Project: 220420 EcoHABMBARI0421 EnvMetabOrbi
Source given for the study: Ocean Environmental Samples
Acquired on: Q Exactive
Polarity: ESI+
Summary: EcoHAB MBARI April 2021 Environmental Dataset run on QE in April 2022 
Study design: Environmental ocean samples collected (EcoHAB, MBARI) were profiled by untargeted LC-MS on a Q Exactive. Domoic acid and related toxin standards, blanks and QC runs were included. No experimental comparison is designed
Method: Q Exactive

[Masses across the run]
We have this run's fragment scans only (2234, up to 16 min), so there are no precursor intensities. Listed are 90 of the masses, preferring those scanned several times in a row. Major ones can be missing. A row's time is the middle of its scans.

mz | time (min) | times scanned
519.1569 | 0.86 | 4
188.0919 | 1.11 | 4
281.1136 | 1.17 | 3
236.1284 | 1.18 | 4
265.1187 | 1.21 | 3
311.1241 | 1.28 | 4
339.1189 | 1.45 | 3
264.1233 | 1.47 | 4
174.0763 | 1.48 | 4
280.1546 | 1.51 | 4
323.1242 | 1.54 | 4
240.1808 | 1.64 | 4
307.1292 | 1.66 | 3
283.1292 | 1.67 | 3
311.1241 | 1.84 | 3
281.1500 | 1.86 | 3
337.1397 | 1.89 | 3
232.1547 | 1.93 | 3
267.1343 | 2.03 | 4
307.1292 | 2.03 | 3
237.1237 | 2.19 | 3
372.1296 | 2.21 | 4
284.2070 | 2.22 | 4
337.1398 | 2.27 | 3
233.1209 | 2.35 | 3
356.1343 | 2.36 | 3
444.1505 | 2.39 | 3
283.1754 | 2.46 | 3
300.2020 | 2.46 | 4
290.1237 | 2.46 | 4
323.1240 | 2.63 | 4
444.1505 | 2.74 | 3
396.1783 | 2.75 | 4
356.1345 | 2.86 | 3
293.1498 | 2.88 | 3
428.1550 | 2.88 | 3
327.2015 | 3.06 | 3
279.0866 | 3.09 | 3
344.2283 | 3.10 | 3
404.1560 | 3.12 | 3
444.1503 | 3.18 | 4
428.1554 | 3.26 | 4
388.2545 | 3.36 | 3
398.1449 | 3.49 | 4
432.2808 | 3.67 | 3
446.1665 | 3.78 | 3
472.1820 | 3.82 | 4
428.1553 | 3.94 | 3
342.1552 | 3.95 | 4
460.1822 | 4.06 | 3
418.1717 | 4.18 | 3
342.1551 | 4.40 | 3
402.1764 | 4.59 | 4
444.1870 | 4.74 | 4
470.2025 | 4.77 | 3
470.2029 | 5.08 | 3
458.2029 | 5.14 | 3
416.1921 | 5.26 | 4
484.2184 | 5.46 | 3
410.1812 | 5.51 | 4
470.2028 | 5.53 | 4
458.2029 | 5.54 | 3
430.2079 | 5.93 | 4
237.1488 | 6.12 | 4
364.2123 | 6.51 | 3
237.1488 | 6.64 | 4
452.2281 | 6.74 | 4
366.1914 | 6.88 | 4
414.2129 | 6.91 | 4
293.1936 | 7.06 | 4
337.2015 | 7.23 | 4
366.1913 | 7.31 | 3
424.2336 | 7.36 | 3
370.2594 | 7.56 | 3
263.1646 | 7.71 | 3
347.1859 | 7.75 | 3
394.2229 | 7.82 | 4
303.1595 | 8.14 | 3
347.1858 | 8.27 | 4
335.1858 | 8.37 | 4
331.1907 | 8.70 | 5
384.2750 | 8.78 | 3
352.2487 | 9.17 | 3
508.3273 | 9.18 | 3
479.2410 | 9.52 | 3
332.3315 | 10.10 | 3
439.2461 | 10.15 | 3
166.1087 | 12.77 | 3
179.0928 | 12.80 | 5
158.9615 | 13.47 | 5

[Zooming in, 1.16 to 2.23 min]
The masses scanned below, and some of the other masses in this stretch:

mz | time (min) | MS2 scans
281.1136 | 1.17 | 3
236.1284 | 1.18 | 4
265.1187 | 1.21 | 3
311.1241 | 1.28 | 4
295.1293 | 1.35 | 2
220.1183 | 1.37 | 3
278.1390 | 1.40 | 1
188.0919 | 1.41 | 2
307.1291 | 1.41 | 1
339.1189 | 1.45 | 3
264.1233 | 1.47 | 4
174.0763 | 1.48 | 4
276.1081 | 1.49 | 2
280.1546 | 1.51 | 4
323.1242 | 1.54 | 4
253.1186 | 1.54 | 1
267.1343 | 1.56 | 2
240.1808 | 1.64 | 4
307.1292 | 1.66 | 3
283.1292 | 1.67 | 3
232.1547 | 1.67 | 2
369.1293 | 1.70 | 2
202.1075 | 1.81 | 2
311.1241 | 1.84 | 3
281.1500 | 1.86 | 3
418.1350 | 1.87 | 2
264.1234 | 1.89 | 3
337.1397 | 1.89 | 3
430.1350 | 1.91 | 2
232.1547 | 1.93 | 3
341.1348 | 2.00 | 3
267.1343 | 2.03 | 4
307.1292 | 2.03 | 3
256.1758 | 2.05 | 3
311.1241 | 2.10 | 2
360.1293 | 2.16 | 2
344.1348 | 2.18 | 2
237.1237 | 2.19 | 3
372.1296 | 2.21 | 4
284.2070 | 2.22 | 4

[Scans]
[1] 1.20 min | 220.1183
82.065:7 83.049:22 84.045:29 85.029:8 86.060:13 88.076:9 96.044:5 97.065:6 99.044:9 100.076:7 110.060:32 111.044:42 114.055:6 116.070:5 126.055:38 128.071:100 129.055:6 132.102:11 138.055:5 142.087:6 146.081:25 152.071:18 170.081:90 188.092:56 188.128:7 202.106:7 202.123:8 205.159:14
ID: Ion formula C9H18NO5+; adduct and structure open. Estimated probability 1.00. Likely class: Organooxygen compounds.
Peak formulas, by exact mass: m/z 82.065 C5H8N+; m/z 83.049 C5H7O+; m/z 84.045 C4H6NO+; m/z 85.029 C4H5O2+; m/z 86.060 C4H8NO+; m/z 88.076 C4H10NO+; m/z 96.044 C5H6NO+; m/z 97.065 C6H9O+; m/z 99.044 C5H7O2+; m/z 100.076 C5H10NO+; m/z 110.060 C6H8NO+; m/z 111.044 C6H7O2+; m/z 114.055 C5H8NO2+; m/z 116.070 C5H10NO2+; m/z 126.055 C6H8NO2+; m/z 128.071 C6H10NO2+; m/z 129.055 C6H9O3+; m/z 132.102 C6H14NO2+; m/z 138.055 C7H8NO2+; m/z 142.087 C7H12NO2+; m/z 146.081 C6H12NO3+; m/z 152.071 C8H10NO2+; m/z 170.081 C8H12NO3+; m/z 188.092 C8H14NO4+

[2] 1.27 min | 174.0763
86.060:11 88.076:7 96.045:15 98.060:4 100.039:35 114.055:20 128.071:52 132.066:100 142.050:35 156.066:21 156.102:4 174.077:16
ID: Ion formula C7H12NO4+; adduct and structure open. Estimated probability 1.00.
Peak formulas, by exact mass: m/z 86.060 C4H8NO+; m/z 88.076 C4H10NO+; m/z 96.045 C5H6NO+; m/z 98.060 C5H8NO+; m/z 100.039 C4H6NO2+; m/z 114.055 C5H8NO2+; m/z 128.071 C6H10NO2+; m/z 132.066 C5H10NO3+; m/z 142.050 C6H8NO3+; m/z 156.066 C7H10NO3+; m/z 174.077 precursor

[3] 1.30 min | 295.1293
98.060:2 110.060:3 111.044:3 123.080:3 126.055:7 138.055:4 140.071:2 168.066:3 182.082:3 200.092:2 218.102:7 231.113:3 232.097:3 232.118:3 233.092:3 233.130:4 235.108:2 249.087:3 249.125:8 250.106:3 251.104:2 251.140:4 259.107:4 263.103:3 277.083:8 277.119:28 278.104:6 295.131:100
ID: Ion formula C14H19N2O5+; adduct and structure open. Estimated probability 1.00.
Peak formulas, by exact mass: m/z 98.060 C5H8NO+; m/z 110.060 C6H8NO+; m/z 111.044 C6H7O2+; m/z 123.080 C8H11O+; m/z 126.055 C6H8NO2+; m/z 138.055 C7H8NO2+; m/z 140.071 C7H10NO2+; m/z 168.066 C8H10NO3+; m/z 182.082 C9H12NO3+; m/z 200.092 C9H14NO4+; m/z 218.102 C9H16NO5+; m/z 231.113 C13H15N2O2+; m/z 232.097 C13H14NO3+; m/z 233.092 C12H13N2O3+; m/z 233.130 C13H17N2O2+; m/z 235.108 C12H15N2O3+; m/z 249.087 C12H13N2O4+; m/z 251.104 C12H15N2O4+; m/z 251.140 C13H19N2O3+; m/z 259.107 C14H15N2O3+; m/z 263.103 C13H15N2O4+; m/z 277.119 C14H17N2O4+; m/z 295.131 precursor

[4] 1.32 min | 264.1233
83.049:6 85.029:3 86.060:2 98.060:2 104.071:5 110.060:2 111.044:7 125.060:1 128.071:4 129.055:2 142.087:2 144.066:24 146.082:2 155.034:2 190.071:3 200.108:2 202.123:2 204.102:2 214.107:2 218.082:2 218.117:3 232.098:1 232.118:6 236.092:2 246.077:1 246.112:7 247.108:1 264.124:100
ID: Ion formula C14H18NO4+; adduct and structure open. Estimated probability 1.00.
Peak formulas, by exact mass: m/z 83.049 C5H7O+; m/z 85.029 C4H5O2+; m/z 86.060 C4H8NO+; m/z 98.060 C5H8NO+; m/z 104.071 C4H10NO2+; m/z 110.060 C6H8NO+; m/z 111.044 C6H7O2+; m/z 125.060 C7H9O2+; m/z 128.071 C6H10NO2+; m/z 129.055 C6H9O3+; m/z 142.087 C7H12NO2+; m/z 144.066 C6H10NO3+; m/z 146.082 C6H12NO3+; m/z 155.034 C7H7O4+; m/z 200.108 C13H14NO+; m/z 202.123 C13H16NO+; m/z 204.102 C12H14NO2+; m/z 214.107 C10H16NO4+; m/z 218.082 C12H12NO3+; m/z 218.117 C13H16NO2+; m/z 232.098 C13H14NO3+; m/z 236.092 C12H14NO4+; m/z 246.112 C14H16NO3+; m/z 264.124 precursor

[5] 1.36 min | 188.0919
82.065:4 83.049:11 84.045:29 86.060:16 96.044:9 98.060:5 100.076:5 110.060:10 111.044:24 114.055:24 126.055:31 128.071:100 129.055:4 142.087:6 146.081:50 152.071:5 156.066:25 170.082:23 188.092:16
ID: Ion formula C8H14NO4+; adduct and structure open. Estimated probability 1.00. Likely class: Organooxygen compounds. Possibly formed in the source.
Peak formulas, by exact mass: m/z 82.065 C5H8N+; m/z 83.049 C5H7O+; m/z 84.045 C4H6NO+; m/z 86.060 C4H8NO+; m/z 96.044 C5H6NO+; m/z 98.060 C5H8NO+; m/z 100.076 C5H10NO+; m/z 110.060 C6H8NO+; m/z 111.044 C6H7O2+; m/z 114.055 C5H8NO2+; m/z 126.055 C6H8NO2+; m/z 128.071 C6H10NO2+; m/z 129.055 C6H9O3+; m/z 142.087 C7H12NO2+; m/z 146.081 C6H12NO3+; m/z 152.071 C8H10NO2+; m/z 156.066 C7H10NO3+; m/z 170.082 C8H12NO3+; m/z 188.092 precursor

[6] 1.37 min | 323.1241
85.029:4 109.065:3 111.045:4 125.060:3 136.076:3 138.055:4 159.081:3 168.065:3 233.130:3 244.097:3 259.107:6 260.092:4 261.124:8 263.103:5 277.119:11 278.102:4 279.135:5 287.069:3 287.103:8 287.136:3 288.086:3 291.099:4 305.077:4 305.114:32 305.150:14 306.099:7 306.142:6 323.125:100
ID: Ion formula C15H19N2O6+; adduct and structure open. Estimated probability 0.99.
Peak formulas, by exact mass: m/z 85.029 C4H5O2+; m/z 109.065 C7H9O+; m/z 111.045 C6H7O2+; m/z 125.060 C7H9O2+; m/z 136.076 C8H10NO+; m/z 138.055 C7H8NO2+; m/z 159.081 C11H11O+; m/z 168.065 C8H10NO3+; m/z 233.130 C13H17N2O2+; m/z 244.097 C14H14NO3+; m/z 259.107 C14H15N2O3+; m/z 260.092 C14H14NO4+; m/z 261.124 C14H17N2O3+; m/z 263.103 C13H15N2O4+; m/z 277.119 C14H17N2O4+; m/z 278.102 C14H16NO5+; m/z 287.103 C15H15N2O4+; m/z 291.099 C14H15N2O5+; m/z 305.114 C15H17N2O5+; m/z 323.125 precursor

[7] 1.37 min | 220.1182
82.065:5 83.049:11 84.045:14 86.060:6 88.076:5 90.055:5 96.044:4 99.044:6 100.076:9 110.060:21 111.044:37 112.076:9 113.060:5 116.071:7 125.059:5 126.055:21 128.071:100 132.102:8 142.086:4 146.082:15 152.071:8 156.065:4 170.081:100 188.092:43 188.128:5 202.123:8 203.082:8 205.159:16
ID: Ion C9H18NO5+, likely [M+H]+ of C9H17NO5; structure open. Estimated probability 0.97. Likely class: Organooxygen compounds.
Peak formulas, by exact mass: m/z 82.065 C5H8N+; m/z 83.049 C5H7O+; m/z 84.045 C4H6NO+; m/z 86.060 C4H8NO+; m/z 88.076 C4H10NO+; m/z 90.055 C3H8NO2+; m/z 96.044 C5H6NO+; m/z 99.044 C5H7O2+; m/z 100.076 C5H10NO+; m/z 110.060 C6H8NO+; m/z 111.044 C6H7O2+; m/z 112.076 C6H10NO+; m/z 113.060 C6H9O2+; m/z 116.071 C5H10NO2+; m/z 125.059 C7H9O2+; m/z 126.055 C6H8NO2+; m/z 128.071 C6H10NO2+; m/z 132.102 C6H14NO2+; m/z 142.086 C7H12NO2+; m/z 146.082 C6H12NO3+; m/z 152.071 C8H10NO2+; m/z 156.065 C7H10NO3+; m/z 170.081 C8H12NO3+; m/z 188.092 C8H14NO4+

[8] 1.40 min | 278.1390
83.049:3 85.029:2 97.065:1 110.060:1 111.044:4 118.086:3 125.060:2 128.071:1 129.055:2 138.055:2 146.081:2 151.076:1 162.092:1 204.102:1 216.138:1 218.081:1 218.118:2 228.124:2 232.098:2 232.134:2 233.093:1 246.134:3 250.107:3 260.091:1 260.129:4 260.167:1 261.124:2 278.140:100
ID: Ion formula C15H20NO4+; adduct and structure open. Estimated probability 0.99.
Peak formulas, by exact mass: m/z 83.049 C5H7O+; m/z 85.029 C4H5O2+; m/z 97.065 C6H9O+; m/z 110.060 C6H8NO+; m/z 111.044 C6H7O2+; m/z 118.086 C5H12NO2+; m/z 125.060 C7H9O2+; m/z 128.071 C6H10NO2+; m/z 129.055 C6H9O3+; m/z 138.055 C7H8NO2+; m/z 146.081 C6H12NO3+; m/z 151.076 C9H11O2+; m/z 162.092 C10H12NO+; m/z 204.102 C12H14NO2+; m/z 216.138 C14H18NO+; m/z 218.081 C12H12NO3+; m/z 218.118 C13H16NO2+; m/z 228.124 C11H18NO4+; m/z 232.098 C13H14NO3+; m/z 232.134 C14H18NO2+; m/z 250.107 C13H16NO4+; m/z 260.129 C15H18NO3+; m/z 278.140 precursor

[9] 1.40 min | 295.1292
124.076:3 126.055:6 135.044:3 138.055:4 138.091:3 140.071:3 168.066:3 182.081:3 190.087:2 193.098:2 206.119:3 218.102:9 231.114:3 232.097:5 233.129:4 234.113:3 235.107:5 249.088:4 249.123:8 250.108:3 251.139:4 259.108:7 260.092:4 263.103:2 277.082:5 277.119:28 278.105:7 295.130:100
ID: Ion formula C14H19N2O5+; adduct and structure open. Estimated probability 1.00.
Peak formulas, by exact mass: m/z 124.076 C7H10NO+; m/z 126.055 C6H8NO2+; m/z 135.044 C8H7O2+; m/z 138.055 C7H8NO2+; m/z 138.091 C8H12NO+; m/z 140.071 C7H10NO2+; m/z 168.066 C8H10NO3+; m/z 182.081 C9H12NO3+; m/z 190.087 C11H12NO2+; m/z 193.098 C10H13N2O2+; m/z 218.102 C9H16NO5+; m/z 231.114 C13H15N2O2+; m/z 232.097 C13H14NO3+; m/z 233.129 C13H17N2O2+; m/z 234.113 C13H16NO3+; m/z 235.107 C12H15N2O3+; m/z 249.088 C12H13N2O4+; m/z 249.123 C13H17N2O3+; m/z 250.108 C13H16NO4+; m/z 251.139 C13H19N2O3+; m/z 259.108 C14H15N2O3+; m/z 260.092 C14H14NO4+; m/z 263.103 C13H15N2O4+; m/z 277.119 C14H17N2O4+; m/z 295.130 precursor

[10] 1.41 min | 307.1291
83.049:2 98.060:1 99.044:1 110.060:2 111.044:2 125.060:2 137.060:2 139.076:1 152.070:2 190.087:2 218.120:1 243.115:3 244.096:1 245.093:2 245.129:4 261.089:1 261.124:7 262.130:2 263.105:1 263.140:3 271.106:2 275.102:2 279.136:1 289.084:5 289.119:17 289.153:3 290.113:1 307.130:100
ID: Ion formula C15H19N2O5+; adduct and structure open. Estimated probability 1.00.
Peak formulas, by exact mass: m/z 83.049 C5H7O+; m/z 98.060 C5H8NO+; m/z 99.044 C5H7O2+; m/z 110.060 C6H8NO+; m/z 111.044 C6H7O2+; m/z 125.060 C7H9O2+; m/z 137.060 C8H9O2+; m/z 139.076 C8H11O2+; m/z 152.070 C8H10NO2+; m/z 190.087 C11H12NO2+; m/z 245.093 C13H13N2O3+; m/z 245.129 C14H17N2O2+; m/z 261.124 C14H17N2O3+; m/z 263.140 C14H19N2O3+; m/z 275.102 C14H15N2O4+; m/z 289.119 C15H17N2O4+; m/z 307.130 precursor

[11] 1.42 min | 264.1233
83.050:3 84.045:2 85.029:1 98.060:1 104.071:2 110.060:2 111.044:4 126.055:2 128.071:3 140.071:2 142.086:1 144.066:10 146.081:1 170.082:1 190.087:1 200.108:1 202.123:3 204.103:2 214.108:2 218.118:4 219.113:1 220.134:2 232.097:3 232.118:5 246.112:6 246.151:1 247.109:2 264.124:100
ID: Ion formula C14H18NO4+; adduct and structure open. Estimated probability 1.00.
Peak formulas, by exact mass: m/z 83.050 C5H7O+; m/z 84.045 C4H6NO+; m/z 85.029 C4H5O2+; m/z 98.060 C5H8NO+; m/z 104.071 C4H10NO2+; m/z 110.060 C6H8NO+; m/z 111.044 C6H7O2+; m/z 126.055 C6H8NO2+; m/z 128.071 C6H10NO2+; m/z 140.071 C7H10NO2+; m/z 142.086 C7H12NO2+; m/z 144.066 C6H10NO3+; m/z 146.081 C6H12NO3+; m/z 170.082 C8H12NO3+; m/z 190.087 C11H12NO2+; m/z 200.108 C13H14NO+; m/z 202.123 C13H16NO+; m/z 204.103 C12H14NO2+; m/z 214.108 C10H16NO4+; m/z 218.118 C13H16NO2+; m/z 220.134 C13H18NO2+; m/z 232.097 C13H14NO3+; m/z 246.112 C14H16NO3+; m/z 264.124 precursor

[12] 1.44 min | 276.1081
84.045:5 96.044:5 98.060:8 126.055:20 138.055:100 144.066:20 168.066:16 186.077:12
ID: Ion formula C11H18NO7+; adduct and structure open. Estimated probability 1.00. Likely class: Organooxygen compounds.
Peak formulas, by exact mass: m/z 84.045 C4H6NO+; m/z 96.044 C5H6NO+; m/z 98.060 C5H8NO+; m/z 126.055 C6H8NO2+; m/z 138.055 C7H8NO2+; m/z 144.066 C6H10NO3+; m/z 168.066 C8H10NO3+; m/z 186.077 C8H12NO4+

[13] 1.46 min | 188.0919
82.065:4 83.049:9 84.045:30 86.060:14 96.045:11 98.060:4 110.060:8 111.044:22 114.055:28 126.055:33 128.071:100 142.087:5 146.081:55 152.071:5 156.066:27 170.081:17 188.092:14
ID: Ion formula C8H14NO4+; adduct and structure open. Estimated probability 1.00. Likely class: Organooxygen compounds. Possibly formed in the source.
Peak formulas, by exact mass: m/z 82.065 C5H8N+; m/z 83.049 C5H7O+; m/z 84.045 C4H6NO+; m/z 86.060 C4H8NO+; m/z 96.045 C5H6NO+; m/z 98.060 C5H8NO+; m/z 110.060 C6H8NO+; m/z 111.044 C6H7O2+; m/z 114.055 C5H8NO2+; m/z 126.055 C6H8NO2+; m/z 128.071 C6H10NO2+; m/z 142.087 C7H12NO2+; m/z 146.081 C6H12NO3+; m/z 152.071 C8H10NO2+; m/z 156.066 C7H10NO3+; m/z 170.081 C8H12NO3+; m/z 188.092 precursor

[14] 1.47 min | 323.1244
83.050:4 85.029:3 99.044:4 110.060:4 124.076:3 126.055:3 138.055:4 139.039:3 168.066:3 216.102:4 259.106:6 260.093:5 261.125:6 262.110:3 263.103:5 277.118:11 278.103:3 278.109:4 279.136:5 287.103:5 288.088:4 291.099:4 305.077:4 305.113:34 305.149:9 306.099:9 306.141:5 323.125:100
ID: Ion formula C15H19N2O6+; adduct and structure open. Estimated probability 0.99.
Peak formulas, by exact mass: m/z 83.050 C5H7O+; m/z 85.029 C4H5O2+; m/z 99.044 C5H7O2+; m/z 110.060 C6H8NO+; m/z 124.076 C7H10NO+; m/z 126.055 C6H8NO2+; m/z 138.055 C7H8NO2+; m/z 139.039 C7H7O3+; m/z 168.066 C8H10NO3+; m/z 216.102 C13H14NO2+; m/z 260.093 C14H14NO4+; m/z 261.125 C14H17N2O3+; m/z 263.103 C13H15N2O4+; m/z 277.118 C14H17N2O4+; m/z 278.103 C14H16NO5+; m/z 287.103 C15H15N2O4+; m/z 288.088 C15H14NO5+; m/z 291.099 C14H15N2O5+; m/z 305.113 C15H17N2O5+; m/z 323.125 precursor

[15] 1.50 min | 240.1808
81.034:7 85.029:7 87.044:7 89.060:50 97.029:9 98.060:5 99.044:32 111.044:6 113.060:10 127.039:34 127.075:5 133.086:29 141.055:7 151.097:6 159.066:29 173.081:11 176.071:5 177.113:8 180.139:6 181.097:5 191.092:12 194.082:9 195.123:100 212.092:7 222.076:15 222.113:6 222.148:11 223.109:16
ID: Ion C10H26NO5+, likely [M+NH4]+ of C10H22O5; structure open. Estimated probability 0.91.
Peak formulas, by exact mass: m/z 81.034 C5H5O+; m/z 85.029 C4H5O2+; m/z 87.044 C4H7O2+; m/z 89.060 C4H9O2+; m/z 97.029 C5H5O2+; m/z 99.044 C5H7O2+; m/z 111.044 C6H7O2+; m/z 113.060 C6H9O2+; m/z 127.075 C7H11O2+; m/z 151.097 C6H15O4+; m/z 177.113 C8H17O4+; m/z 195.123 C8H19O5+

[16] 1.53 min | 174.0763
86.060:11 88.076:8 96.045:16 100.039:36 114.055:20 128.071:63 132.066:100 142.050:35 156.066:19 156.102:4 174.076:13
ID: Ion formula C7H12NO4+; adduct and structure open. Estimated probability 1.00. Likely class: Carboxylic acids and derivatives.
Peak formulas, by exact mass: m/z 86.060 C4H8NO+; m/z 88.076 C4H10NO+; m/z 96.045 C5H6NO+; m/z 100.039 C4H6NO2+; m/z 114.055 C5H8NO2+; m/z 128.071 C6H10NO2+; m/z 132.066 C5H10NO3+; m/z 142.050 C6H8NO3+; m/z 156.066 C7H10NO3+; m/z 174.076 precursor

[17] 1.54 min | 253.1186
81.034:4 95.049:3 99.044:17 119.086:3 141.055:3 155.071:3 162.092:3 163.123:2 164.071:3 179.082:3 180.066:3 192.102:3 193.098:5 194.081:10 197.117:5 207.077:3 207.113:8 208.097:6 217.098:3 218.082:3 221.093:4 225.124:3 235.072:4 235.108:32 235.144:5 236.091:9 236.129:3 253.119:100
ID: Ion formula C12H17N2O4+; adduct and structure open. Estimated probability 0.99.
Peak formulas, by exact mass: m/z 81.034 C5H5O+; m/z 95.049 C6H7O+; m/z 99.044 C5H7O2+; m/z 119.086 C9H11+; m/z 141.055 C7H9O3+; m/z 155.071 C8H11O3+; m/z 162.092 C10H12NO+; m/z 163.123 C10H15N2+; m/z 164.071 C9H10NO2+; m/z 179.082 C9H11N2O2+; m/z 180.066 C9H10NO3+; m/z 192.102 C11H14NO2+; m/z 193.098 C10H13N2O2+; m/z 194.081 C10H12NO3+; m/z 197.117 C11H17O3+; m/z 207.077 C10H11N2O3+; m/z 207.113 C11H15N2O2+; m/z 208.097 C11H14NO3+; m/z 217.098 C12H13N2O2+; m/z 218.082 C12H12NO3+; m/z 221.093 C11H13N2O3+; m/z 225.124 C11H17N2O3+; m/z 235.108 C12H15N2O3+; m/z 236.091 C12H14NO4+; m/z 253.119 precursor

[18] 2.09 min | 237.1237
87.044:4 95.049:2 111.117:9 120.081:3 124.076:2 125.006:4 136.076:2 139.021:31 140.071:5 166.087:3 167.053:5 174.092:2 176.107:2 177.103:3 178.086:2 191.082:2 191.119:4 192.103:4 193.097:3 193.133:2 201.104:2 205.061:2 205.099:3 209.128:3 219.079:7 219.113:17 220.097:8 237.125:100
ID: Ion C12H17N2O3+, likely [M+H]+ of C12H16N2O3; structure open. Estimated probability 0.71.
Peak formulas, by exact mass: m/z 87.044 C4H7O2+; m/z 95.049 C6H7O+; m/z 111.117 C8H15+; m/z 120.081 C8H10N+; m/z 124.076 C7H10NO+; m/z 136.076 C8H10NO+; m/z 140.071 C7H10NO2+; m/z 166.087 C9H12NO2+; m/z 174.092 C11H12NO+; m/z 176.107 C11H14NO+; m/z 177.103 C10H13N2O+; m/z 178.086 C10H12NO2+; m/z 191.082 C10H11N2O2+; m/z 191.119 C11H15N2O+; m/z 192.103 C11H14NO2+; m/z 193.097 C10H13N2O2+; m/z 193.133 C11H17N2O+; m/z 201.104 C12H13N2O+; m/z 209.128 C11H17N2O2+; m/z 219.113 C12H15N2O2+; m/z 220.097 C12H14NO3+; m/z 237.125 precursor

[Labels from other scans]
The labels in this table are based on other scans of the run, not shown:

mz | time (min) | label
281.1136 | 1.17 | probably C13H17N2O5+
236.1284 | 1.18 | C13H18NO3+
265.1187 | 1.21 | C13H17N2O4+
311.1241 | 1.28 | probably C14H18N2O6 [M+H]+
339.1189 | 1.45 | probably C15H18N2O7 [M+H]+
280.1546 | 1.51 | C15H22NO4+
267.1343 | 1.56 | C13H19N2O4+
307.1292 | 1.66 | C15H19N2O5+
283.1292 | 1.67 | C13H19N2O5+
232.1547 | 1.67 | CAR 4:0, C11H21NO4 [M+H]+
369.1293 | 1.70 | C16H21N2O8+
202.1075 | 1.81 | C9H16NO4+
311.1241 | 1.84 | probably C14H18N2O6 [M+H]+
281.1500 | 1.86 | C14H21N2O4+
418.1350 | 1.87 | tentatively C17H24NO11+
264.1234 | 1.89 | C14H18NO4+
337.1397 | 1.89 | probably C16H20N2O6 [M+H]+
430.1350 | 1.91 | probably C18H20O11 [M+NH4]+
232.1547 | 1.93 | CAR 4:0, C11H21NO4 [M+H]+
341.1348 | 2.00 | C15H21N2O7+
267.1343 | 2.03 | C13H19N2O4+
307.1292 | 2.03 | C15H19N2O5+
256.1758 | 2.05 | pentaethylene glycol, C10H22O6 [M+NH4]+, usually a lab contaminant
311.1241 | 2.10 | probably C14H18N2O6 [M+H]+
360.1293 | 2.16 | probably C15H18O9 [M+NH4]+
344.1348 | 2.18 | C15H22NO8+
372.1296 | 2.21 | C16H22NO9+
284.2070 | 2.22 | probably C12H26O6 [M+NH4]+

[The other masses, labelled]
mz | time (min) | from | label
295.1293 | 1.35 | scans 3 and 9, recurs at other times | C14H19N2O5+ (perhaps background, or a peak's tail)
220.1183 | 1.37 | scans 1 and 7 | probably C9H17NO5 [M+H]+
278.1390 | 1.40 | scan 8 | C15H20NO4+
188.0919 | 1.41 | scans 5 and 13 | C8H14NO4+
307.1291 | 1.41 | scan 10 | C15H19N2O5+
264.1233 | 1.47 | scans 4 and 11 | C14H18NO4+
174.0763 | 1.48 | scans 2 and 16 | C7H12NO4+
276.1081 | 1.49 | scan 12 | C11H18NO7+
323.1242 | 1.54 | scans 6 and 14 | C15H19N2O6+
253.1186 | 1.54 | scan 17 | C12H17N2O4+
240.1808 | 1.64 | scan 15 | probably C10H22O5 [M+NH4]+
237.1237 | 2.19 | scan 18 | probably C12H16N2O3 [M+H]+